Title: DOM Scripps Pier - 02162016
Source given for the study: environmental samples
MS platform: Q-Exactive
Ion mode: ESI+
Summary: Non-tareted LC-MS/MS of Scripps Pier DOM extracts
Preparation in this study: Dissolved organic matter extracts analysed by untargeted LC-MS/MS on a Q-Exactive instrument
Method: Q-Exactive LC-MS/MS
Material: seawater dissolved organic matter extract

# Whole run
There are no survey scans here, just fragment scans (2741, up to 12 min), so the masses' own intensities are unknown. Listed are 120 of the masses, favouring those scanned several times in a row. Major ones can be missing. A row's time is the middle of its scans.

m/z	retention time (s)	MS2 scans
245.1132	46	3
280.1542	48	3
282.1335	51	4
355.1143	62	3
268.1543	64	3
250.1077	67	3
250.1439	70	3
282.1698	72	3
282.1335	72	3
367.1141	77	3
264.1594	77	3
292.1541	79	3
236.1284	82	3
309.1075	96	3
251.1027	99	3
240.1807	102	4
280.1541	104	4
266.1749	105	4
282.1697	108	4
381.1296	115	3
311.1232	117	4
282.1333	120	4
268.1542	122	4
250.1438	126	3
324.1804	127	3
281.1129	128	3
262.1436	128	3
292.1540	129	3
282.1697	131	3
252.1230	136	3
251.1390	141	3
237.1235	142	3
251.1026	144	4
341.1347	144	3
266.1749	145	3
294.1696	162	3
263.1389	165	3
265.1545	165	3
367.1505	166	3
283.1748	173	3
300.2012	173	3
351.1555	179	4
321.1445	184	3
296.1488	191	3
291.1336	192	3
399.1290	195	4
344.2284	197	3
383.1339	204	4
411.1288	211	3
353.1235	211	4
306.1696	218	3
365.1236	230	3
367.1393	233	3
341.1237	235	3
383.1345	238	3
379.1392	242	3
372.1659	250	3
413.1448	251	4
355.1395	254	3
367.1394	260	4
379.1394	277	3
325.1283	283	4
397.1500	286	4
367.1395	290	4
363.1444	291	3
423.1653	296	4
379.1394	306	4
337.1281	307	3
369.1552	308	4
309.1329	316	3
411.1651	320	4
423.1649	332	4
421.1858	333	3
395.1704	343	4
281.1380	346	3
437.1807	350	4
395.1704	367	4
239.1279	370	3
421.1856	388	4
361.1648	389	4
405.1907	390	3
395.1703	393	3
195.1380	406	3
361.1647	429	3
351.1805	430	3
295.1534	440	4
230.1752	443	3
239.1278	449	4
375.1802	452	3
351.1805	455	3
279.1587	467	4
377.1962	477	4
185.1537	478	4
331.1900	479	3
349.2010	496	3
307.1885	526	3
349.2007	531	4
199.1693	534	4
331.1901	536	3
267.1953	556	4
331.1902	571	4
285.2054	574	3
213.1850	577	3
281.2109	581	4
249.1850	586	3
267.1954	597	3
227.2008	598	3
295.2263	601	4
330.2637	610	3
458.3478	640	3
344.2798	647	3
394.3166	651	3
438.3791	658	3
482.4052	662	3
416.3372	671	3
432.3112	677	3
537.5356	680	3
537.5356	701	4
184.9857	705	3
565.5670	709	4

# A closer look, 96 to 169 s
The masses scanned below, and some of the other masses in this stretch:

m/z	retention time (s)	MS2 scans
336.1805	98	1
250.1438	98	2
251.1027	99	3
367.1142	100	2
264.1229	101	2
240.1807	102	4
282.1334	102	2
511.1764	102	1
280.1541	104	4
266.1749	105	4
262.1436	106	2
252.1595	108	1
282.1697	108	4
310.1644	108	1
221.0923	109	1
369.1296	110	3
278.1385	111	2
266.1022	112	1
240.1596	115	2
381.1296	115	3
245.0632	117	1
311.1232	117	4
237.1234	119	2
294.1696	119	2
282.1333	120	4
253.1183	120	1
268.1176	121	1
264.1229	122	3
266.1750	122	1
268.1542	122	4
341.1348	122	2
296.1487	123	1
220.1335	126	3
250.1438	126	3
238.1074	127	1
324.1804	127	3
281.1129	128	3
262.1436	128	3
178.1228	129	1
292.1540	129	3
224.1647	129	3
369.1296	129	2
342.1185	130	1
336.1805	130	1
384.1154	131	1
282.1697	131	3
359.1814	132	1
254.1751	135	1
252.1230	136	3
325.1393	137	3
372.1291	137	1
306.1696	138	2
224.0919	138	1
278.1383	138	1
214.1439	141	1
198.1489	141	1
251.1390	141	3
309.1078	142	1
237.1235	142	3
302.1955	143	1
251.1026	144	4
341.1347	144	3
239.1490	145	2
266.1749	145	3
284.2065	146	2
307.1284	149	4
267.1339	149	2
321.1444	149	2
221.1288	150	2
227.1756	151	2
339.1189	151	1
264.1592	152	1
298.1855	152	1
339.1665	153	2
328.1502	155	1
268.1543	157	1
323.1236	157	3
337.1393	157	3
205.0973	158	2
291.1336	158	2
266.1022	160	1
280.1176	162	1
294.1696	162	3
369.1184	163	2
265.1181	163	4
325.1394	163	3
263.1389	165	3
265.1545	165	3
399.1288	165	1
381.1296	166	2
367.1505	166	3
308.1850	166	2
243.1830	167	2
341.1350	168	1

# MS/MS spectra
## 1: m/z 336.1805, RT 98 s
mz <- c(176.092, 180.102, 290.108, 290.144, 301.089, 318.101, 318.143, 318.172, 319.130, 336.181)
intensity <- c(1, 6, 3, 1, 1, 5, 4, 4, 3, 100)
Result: Ion formula probably C18H26NO5+. The call may need more than this one scan.

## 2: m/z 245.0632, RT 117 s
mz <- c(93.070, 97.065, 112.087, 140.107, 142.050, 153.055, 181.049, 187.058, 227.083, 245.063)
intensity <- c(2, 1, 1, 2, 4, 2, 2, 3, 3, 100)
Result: Fragments with one fitting formula: 142.050 C6H8NO3+, 93.070 C7H9+.

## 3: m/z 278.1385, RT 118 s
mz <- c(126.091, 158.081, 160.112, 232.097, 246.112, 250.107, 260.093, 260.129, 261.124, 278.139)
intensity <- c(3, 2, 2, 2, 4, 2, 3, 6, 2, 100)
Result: Composition C15H20NO4+; not identified further.
Peak formulas, by exact mass: m/z 278.139 C15H20NO4+ (precursor) | m/z 260.129 C15H18NO3+ | m/z 250.107 C13H16NO4+ | m/z 246.112 C14H16NO3+ | m/z 232.097 C13H14NO3+ | m/z 160.112 C11H14N+ | m/z 158.081 C7H12NO3+ | m/z 126.091 C7H12NO+

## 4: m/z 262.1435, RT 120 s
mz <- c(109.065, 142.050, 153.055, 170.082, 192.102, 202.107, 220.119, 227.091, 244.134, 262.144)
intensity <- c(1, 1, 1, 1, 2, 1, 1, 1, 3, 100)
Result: Composition C15H20NO3+; not identified further.
Peak formulas, by exact mass: m/z 262.144 C15H20NO3+ (precursor) | m/z 244.134 C15H18NO2+ | m/z 192.102 C11H14NO2+ | m/z 170.082 C8H12NO3+ | m/z 153.055 C8H9O3+ | m/z 142.050 C6H8NO3+ | m/z 109.065 C7H9O+

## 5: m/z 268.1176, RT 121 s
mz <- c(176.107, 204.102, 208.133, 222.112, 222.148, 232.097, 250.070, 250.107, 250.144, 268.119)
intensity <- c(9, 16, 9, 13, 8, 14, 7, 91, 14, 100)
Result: C13H18NO5+; most likely C13H17NO5 as [M+H]+. No structure assigned.
Peak formulas, by exact mass: m/z 268.119 C13H18NO5+ (precursor) | m/z 250.107 C13H16NO4+ | m/z 232.097 C13H14NO3+ | m/z 222.112 C12H16NO3+ | m/z 204.102 C12H14NO2+ | m/z 176.107 C11H14NO+

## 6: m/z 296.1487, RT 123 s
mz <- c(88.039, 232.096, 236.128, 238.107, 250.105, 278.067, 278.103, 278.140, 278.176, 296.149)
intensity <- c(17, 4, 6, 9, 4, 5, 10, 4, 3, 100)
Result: Composition C15H22NO5+; not identified further.
Peak formulas, by exact mass: m/z 296.149 C15H22NO5+ (precursor) | m/z 278.140 C15H20NO4+ | m/z 238.107 C12H16NO4+ | m/z 236.128 C13H18NO3+ | m/z 88.039 C3H6NO2+

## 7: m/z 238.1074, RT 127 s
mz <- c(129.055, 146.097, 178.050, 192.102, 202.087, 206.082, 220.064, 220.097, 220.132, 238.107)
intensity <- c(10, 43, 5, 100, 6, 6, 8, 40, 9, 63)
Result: C12H16NO4+; most likely C12H15NO4 as [M+H]+. No structure assigned. Class: Carboxylic acids and derivatives.
Peak formulas, by exact mass: m/z 238.107 C12H16NO4+ (precursor) | m/z 220.097 C12H14NO3+ | m/z 206.082 C11H12NO3+ | m/z 202.087 C12H12NO2+ | m/z 192.102 C11H14NO2+ | m/z 178.050 C9H8NO3+ | m/z 146.097 C10H12N+ | m/z 129.055 C6H9O3+

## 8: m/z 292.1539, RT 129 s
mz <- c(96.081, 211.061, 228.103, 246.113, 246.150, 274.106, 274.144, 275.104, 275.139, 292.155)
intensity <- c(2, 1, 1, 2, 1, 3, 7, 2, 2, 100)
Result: Composition C16H22NO4+; not identified further.
Peak formulas, by exact mass: m/z 292.155 C16H22NO4+ (precursor) | m/z 274.144 C16H20NO3+ | m/z 246.150 C15H20NO2+ | m/z 246.113 C14H16NO3+ | m/z 228.103 C14H14NO2+ | m/z 96.081 C6H10N+

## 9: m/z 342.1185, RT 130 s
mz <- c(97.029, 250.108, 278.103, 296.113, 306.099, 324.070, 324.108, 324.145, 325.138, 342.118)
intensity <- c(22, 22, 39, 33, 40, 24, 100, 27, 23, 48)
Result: Ion formula probably C15H20NO8+. The call may need more than this one scan.
Peak formulas, by exact mass: m/z 342.118 C15H20NO8+ (precursor) | m/z 324.108 C15H18NO7+ | m/z 306.099 C15H16NO6+ | m/z 296.113 C14H18NO6+ | m/z 278.103 C14H16NO5+ | m/z 250.108 C13H16NO4+ | m/z 97.029 C5H5O2+

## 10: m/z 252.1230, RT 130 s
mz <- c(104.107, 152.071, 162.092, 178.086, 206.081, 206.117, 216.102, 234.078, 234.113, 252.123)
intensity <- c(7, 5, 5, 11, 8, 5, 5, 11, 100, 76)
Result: C13H18NO4+; most likely C13H17NO4 as [M+H]+. No structure assigned.
Peak formulas, by exact mass: m/z 252.123 C13H18NO4+ (precursor) | m/z 234.113 C13H16NO3+ | m/z 216.102 C13H14NO2+ | m/z 206.117 C12H16NO2+ | m/z 206.081 C11H12NO3+ | m/z 178.086 C10H12NO2+ | m/z 162.092 C10H12NO+ | m/z 152.071 C8H10NO2+ | m/z 104.107 C5H14NO+

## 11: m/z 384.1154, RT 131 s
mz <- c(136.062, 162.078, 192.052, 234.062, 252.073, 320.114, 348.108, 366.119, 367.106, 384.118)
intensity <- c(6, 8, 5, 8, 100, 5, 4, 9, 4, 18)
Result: Level 3: C14H17N5O8 | [M+H]+ | S-N6-succinyladenosine or isomer | O=C(O)CC(Nc1ncnc2c1ncn2C1OC(CO)C(O)C1O)C(=O)O. Belongs to Purine nucleosides.
Peak formulas, by exact mass: m/z 384.118 C14H18N5O8+ (precursor) | m/z 252.073 C9H10N5O4+ | m/z 192.052 C7H6N5O2+ | m/z 162.078 C7H8N5+ | m/z 136.062 C5H6N5+

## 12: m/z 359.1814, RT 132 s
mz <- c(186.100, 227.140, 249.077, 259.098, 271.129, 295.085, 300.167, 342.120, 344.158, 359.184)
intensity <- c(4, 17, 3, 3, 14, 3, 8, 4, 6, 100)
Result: Formula candidates: C16H27N2O7+, score 0.12. Mass differences fit C5H8O4 to 227.140.

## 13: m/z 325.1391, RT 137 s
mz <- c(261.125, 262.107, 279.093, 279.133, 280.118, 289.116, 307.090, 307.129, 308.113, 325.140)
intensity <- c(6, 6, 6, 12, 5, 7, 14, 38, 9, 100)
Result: Composition C15H21N2O6+; not identified further.
Peak formulas, by exact mass: m/z 325.140 C15H21N2O6+ (precursor) | m/z 308.113 C15H18NO6+ | m/z 307.129 C15H19N2O5+ | m/z 280.118 C14H18NO5+ | m/z 262.107 C14H16NO4+

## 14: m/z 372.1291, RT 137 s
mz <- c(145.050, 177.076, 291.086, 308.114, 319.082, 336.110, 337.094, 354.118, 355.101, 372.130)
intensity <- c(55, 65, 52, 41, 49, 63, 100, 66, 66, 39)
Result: Composition C16H22NO9+; not identified further.
Peak formulas, by exact mass: m/z 372.130 C16H22NO9+ (precursor) | m/z 354.118 C16H20NO8+ | m/z 337.094 C16H17O8+ | m/z 319.082 C16H15O7+ | m/z 308.114 C15H18NO6+ | m/z 291.086 C15H15O6+ | m/z 177.076 C7H13O5+ | m/z 145.050 C6H9O4+

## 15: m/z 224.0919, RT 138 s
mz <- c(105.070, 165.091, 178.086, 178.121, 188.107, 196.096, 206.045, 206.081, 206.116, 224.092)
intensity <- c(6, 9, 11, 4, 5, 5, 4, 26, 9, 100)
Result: C11H14NO4+; most likely C11H13NO4 as [M+H]+. No structure assigned.
Peak formulas, by exact mass: m/z 224.092 C11H14NO4+ (precursor) | m/z 206.081 C11H12NO3+ | m/z 196.096 C10H14NO3+ | m/z 178.086 C10H12NO2+ | m/z 165.091 C10H13O2+ | m/z 105.070 C8H9+

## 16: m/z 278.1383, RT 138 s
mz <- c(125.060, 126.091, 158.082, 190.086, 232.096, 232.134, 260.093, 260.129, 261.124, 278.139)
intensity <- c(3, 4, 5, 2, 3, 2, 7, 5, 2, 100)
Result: Composition C15H20NO4+; not identified further.
Peak formulas, by exact mass: m/z 278.139 C15H20NO4+ (precursor) | m/z 260.129 C15H18NO3+ | m/z 232.134 C14H18NO2+ | m/z 232.096 C13H14NO3+ | m/z 190.086 C11H12NO2+ | m/z 158.082 C7H12NO3+ | m/z 126.091 C7H12NO+ | m/z 125.060 C7H9O2+

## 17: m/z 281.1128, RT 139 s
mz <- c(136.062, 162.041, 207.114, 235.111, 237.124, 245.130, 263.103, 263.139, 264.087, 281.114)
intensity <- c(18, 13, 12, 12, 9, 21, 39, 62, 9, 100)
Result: Mass differences fit NH3 to 264.087, H2O to 263.103, CO2 to 237.124. Fragments with one fitting formula: 162.041 C6H4N5O+, 136.062 C5H6N5+. Often a marker: 136.062 (protonated adenine); isomers are possible.

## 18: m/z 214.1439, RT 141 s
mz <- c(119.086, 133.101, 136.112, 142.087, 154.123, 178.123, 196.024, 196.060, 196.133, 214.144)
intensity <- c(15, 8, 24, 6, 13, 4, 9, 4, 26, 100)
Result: Composition C11H20NO3+; not identified further.
Peak formulas, by exact mass: m/z 214.144 C11H20NO3+ (precursor) | m/z 196.133 C11H18NO2+ | m/z 178.123 C11H16NO+ | m/z 154.123 C9H16NO+ | m/z 142.087 C7H12NO2+ | m/z 136.112 C9H14N+ | m/z 133.101 C10H13+ | m/z 119.086 C9H11+

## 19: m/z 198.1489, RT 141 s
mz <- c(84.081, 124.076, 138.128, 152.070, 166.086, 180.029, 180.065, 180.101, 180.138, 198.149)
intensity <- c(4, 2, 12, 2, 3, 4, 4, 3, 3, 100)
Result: Composition C11H20NO2+; not identified further.
Peak formulas, by exact mass: m/z 198.149 C11H20NO2+ (precursor) | m/z 180.138 C11H18NO+ | m/z 138.128 C9H16N+ | m/z 124.076 C7H10NO+ | m/z 84.081 C5H10N+

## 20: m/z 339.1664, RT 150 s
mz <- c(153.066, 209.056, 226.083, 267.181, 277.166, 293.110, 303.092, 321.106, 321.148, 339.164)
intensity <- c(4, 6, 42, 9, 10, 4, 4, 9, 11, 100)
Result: Formula candidates: C15H23N4O5+, score 0.42. Fragments with one fitting formula: 153.066 C7H9N2O2+.

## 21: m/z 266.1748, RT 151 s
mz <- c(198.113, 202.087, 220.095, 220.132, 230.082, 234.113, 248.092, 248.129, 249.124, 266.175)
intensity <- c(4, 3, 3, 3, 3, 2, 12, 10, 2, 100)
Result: Composition C15H24NO3+; not identified further.

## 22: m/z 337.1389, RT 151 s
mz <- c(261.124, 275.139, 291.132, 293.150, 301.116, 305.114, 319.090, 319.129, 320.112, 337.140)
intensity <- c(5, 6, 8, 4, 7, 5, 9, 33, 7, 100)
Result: Ion formula probably C16H21N2O6+.
Peak formulas, by exact mass: m/z 337.140 C16H21N2O6+ (precursor) | m/z 320.112 C16H18NO6+ | m/z 319.129 C16H19N2O5+ | m/z 305.114 C15H17N2O5+ | m/z 293.150 C15H21N2O4+ | m/z 275.139 C15H19N2O3+ | m/z 261.124 C14H17N2O3+

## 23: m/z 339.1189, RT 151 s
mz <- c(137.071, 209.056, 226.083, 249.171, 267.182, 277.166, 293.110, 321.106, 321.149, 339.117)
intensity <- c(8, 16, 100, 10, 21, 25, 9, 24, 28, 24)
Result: Fragments with one fitting formula: 137.071 C7H9N2O+.

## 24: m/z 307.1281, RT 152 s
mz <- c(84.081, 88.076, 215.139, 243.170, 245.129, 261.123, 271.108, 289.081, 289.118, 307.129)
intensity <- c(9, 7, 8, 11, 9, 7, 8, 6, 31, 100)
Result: Ion formula probably C15H19N2O5+.
Peak formulas, by exact mass: m/z 307.129 C15H19N2O5+ (precursor) | m/z 289.118 C15H17N2O4+ | m/z 271.108 C15H15N2O3+ | m/z 261.123 C14H17N2O3+ | m/z 245.129 C14H17N2O2+ | m/z 88.076 C4H10NO+ | m/z 84.081 C5H10N+

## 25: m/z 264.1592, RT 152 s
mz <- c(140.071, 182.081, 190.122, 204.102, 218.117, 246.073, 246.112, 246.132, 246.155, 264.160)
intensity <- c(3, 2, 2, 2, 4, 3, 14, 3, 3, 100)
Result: Ion formula probably C15H22NO3+.

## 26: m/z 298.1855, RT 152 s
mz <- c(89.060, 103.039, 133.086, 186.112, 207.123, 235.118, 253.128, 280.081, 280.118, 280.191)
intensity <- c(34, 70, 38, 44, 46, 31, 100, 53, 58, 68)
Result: Ion formula probably C12H28NO7+.
Peak formulas, by exact mass: m/z 253.128 C10H21O7+ | m/z 235.118 C10H19O6+ | m/z 207.123 C9H19O5+ | m/z 186.112 C9H16NO3+ | m/z 133.086 C6H13O3+ | m/z 103.039 C4H7O3+ | m/z 89.060 C4H9O2+

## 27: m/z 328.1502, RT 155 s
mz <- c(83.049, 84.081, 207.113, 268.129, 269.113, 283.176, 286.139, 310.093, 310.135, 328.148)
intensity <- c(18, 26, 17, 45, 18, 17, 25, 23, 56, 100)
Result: Mass differences fit C2H2O to 286.139, C2H4O2 to 268.129. Fragments with one fitting formula: 84.081 C5H10N+, 83.049 C5H7O+. Often a marker: 84.081 (lysine or pipecolate immonium); isomers are possible.

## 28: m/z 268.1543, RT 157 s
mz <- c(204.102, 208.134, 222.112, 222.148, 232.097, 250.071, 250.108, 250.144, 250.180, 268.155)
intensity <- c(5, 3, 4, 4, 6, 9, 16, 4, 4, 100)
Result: Composition C14H22NO4+; not identified further.

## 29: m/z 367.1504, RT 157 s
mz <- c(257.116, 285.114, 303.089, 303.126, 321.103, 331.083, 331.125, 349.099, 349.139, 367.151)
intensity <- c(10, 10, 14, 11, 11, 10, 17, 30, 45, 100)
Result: Mass differences fit H2O to 349.139.

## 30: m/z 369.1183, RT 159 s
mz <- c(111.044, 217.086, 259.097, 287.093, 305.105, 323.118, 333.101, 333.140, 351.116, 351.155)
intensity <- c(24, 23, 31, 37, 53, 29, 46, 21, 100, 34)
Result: Fragments with one fitting formula: 111.044 C6H7O2+.

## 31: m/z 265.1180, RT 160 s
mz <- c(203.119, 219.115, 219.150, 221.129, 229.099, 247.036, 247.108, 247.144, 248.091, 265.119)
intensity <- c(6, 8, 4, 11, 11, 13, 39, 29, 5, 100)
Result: Composition C13H17N2O4+; not identified further.

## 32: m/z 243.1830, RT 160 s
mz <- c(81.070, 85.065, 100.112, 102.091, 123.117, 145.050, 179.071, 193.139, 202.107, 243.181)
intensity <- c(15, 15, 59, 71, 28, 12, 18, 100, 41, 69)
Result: Fragments with one fitting formula: 123.117 C9H15+, 102.091 C5H12NO+, 100.112 C6H14N+, 81.070 C6H9+.

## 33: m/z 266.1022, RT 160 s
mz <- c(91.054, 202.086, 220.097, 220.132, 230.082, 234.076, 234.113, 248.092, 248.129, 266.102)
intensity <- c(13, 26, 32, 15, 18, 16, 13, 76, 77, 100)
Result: C13H16NO5+; most likely C13H15NO5 as [M+H]+. No structure assigned.
Peak formulas, by exact mass: m/z 266.102 C13H16NO5+ (precursor) | m/z 248.092 C13H14NO4+ | m/z 234.076 C12H12NO4+ | m/z 230.082 C13H12NO3+ | m/z 220.097 C12H14NO3+ | m/z 202.086 C12H12NO2+ | m/z 91.054 C7H7+

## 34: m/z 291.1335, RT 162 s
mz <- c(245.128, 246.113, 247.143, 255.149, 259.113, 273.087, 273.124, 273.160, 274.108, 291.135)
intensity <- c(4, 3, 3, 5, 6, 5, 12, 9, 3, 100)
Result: Ion formula probably C15H19N2O4+.

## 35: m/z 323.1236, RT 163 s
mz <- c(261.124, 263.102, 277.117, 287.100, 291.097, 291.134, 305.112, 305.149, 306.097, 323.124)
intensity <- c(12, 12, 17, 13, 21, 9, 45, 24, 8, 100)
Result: Composition C15H19N2O6+; not identified further.

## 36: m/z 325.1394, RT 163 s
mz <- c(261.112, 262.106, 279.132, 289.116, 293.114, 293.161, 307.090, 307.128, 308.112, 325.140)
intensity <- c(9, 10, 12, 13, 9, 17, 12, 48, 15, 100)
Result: Composition C15H21N2O6+; not identified further.

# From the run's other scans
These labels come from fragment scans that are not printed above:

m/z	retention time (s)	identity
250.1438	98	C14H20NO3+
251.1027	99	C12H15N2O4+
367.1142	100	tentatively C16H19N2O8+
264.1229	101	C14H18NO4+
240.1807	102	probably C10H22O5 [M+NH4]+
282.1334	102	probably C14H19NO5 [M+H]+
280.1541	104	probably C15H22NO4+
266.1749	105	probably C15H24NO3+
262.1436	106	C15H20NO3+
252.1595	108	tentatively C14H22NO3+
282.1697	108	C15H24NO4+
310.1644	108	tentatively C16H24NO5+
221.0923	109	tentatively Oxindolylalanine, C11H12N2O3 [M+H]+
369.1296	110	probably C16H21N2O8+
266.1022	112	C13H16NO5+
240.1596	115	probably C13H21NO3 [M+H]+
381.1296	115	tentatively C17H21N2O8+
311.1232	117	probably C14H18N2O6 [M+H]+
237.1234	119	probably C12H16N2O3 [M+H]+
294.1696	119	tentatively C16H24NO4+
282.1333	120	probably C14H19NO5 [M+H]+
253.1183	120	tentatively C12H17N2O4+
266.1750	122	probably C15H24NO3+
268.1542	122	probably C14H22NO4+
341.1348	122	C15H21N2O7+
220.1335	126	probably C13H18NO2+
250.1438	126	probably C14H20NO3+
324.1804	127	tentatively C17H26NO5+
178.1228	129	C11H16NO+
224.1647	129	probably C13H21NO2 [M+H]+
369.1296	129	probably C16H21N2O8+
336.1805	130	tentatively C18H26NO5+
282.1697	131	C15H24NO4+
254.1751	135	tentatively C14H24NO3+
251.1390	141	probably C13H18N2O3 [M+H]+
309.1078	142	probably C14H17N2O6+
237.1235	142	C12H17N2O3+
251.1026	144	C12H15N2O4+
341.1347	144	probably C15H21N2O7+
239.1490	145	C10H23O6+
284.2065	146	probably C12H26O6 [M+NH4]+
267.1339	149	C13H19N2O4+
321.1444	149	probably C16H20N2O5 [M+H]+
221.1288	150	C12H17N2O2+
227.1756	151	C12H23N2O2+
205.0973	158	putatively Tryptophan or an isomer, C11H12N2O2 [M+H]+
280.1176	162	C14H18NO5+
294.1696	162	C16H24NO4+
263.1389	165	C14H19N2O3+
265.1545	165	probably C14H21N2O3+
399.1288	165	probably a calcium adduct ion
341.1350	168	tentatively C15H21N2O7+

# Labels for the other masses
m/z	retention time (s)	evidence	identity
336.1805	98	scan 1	tentatively C18H26NO5+
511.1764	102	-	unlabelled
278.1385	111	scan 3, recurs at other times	C15H20NO4+ (perhaps background, or a peak's tail)
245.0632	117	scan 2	unlabelled
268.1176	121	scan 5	probably C13H17NO5 [M+H]+
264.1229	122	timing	probably [M+H-H2O]+ of the molecule that gives 282.1333 (C14H19NO5)
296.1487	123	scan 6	C15H22NO5+
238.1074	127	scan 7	probably C12H15NO4 [M+H]+
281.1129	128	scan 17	unlabelled
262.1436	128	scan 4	C15H20NO3+
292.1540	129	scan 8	C16H22NO4+
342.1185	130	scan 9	tentatively C15H20NO8+
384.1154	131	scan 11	tentatively S-N6-succinyladenosine or an isomer, C14H17N5O8 [M+H]+
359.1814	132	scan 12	unlabelled
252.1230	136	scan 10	probably C13H17NO4 [M+H]+
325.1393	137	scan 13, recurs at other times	C15H21N2O6+ (perhaps background, or a peak's tail)
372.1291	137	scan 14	C16H22NO9+
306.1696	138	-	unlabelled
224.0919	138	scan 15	probably C11H13NO4 [M+H]+
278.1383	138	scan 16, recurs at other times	C15H20NO4+ (perhaps background, or a peak's tail)
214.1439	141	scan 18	C11H20NO3+
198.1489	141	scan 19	C11H20NO2+
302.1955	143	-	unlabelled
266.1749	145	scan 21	probably C15H24NO3+
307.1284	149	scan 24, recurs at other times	tentatively C15H19N2O5+ (perhaps background, or a peak's tail)
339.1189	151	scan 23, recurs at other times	unlabelled (perhaps background, or a peak's tail)
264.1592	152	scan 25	tentatively C15H22NO3+
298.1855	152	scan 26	tentatively C12H28NO7+
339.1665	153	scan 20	unlabelled
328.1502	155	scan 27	unlabelled
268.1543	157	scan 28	probably C14H22NO4+
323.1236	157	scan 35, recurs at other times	probably C15H19N2O6+ (perhaps background, or a peak's tail)
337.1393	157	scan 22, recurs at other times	tentatively C16H21N2O6+ (perhaps background, or a peak's tail)
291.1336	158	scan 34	tentatively C15H19N2O4+
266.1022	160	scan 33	probably C13H15NO5 [M+H]+
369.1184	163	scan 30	unlabelled
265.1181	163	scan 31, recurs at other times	probably C13H17N2O4+ (perhaps background, or a peak's tail)
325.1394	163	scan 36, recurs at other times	probably C15H21N2O6+ (perhaps background, or a peak's tail)
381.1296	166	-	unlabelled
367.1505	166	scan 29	unlabelled
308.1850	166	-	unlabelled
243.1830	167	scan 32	unlabelled

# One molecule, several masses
- At 120 s, 2 masses probably come from one molecule, C14H19NO5: 282.1333 [M+H]+ and 264.1229 [M+H-H2O]+.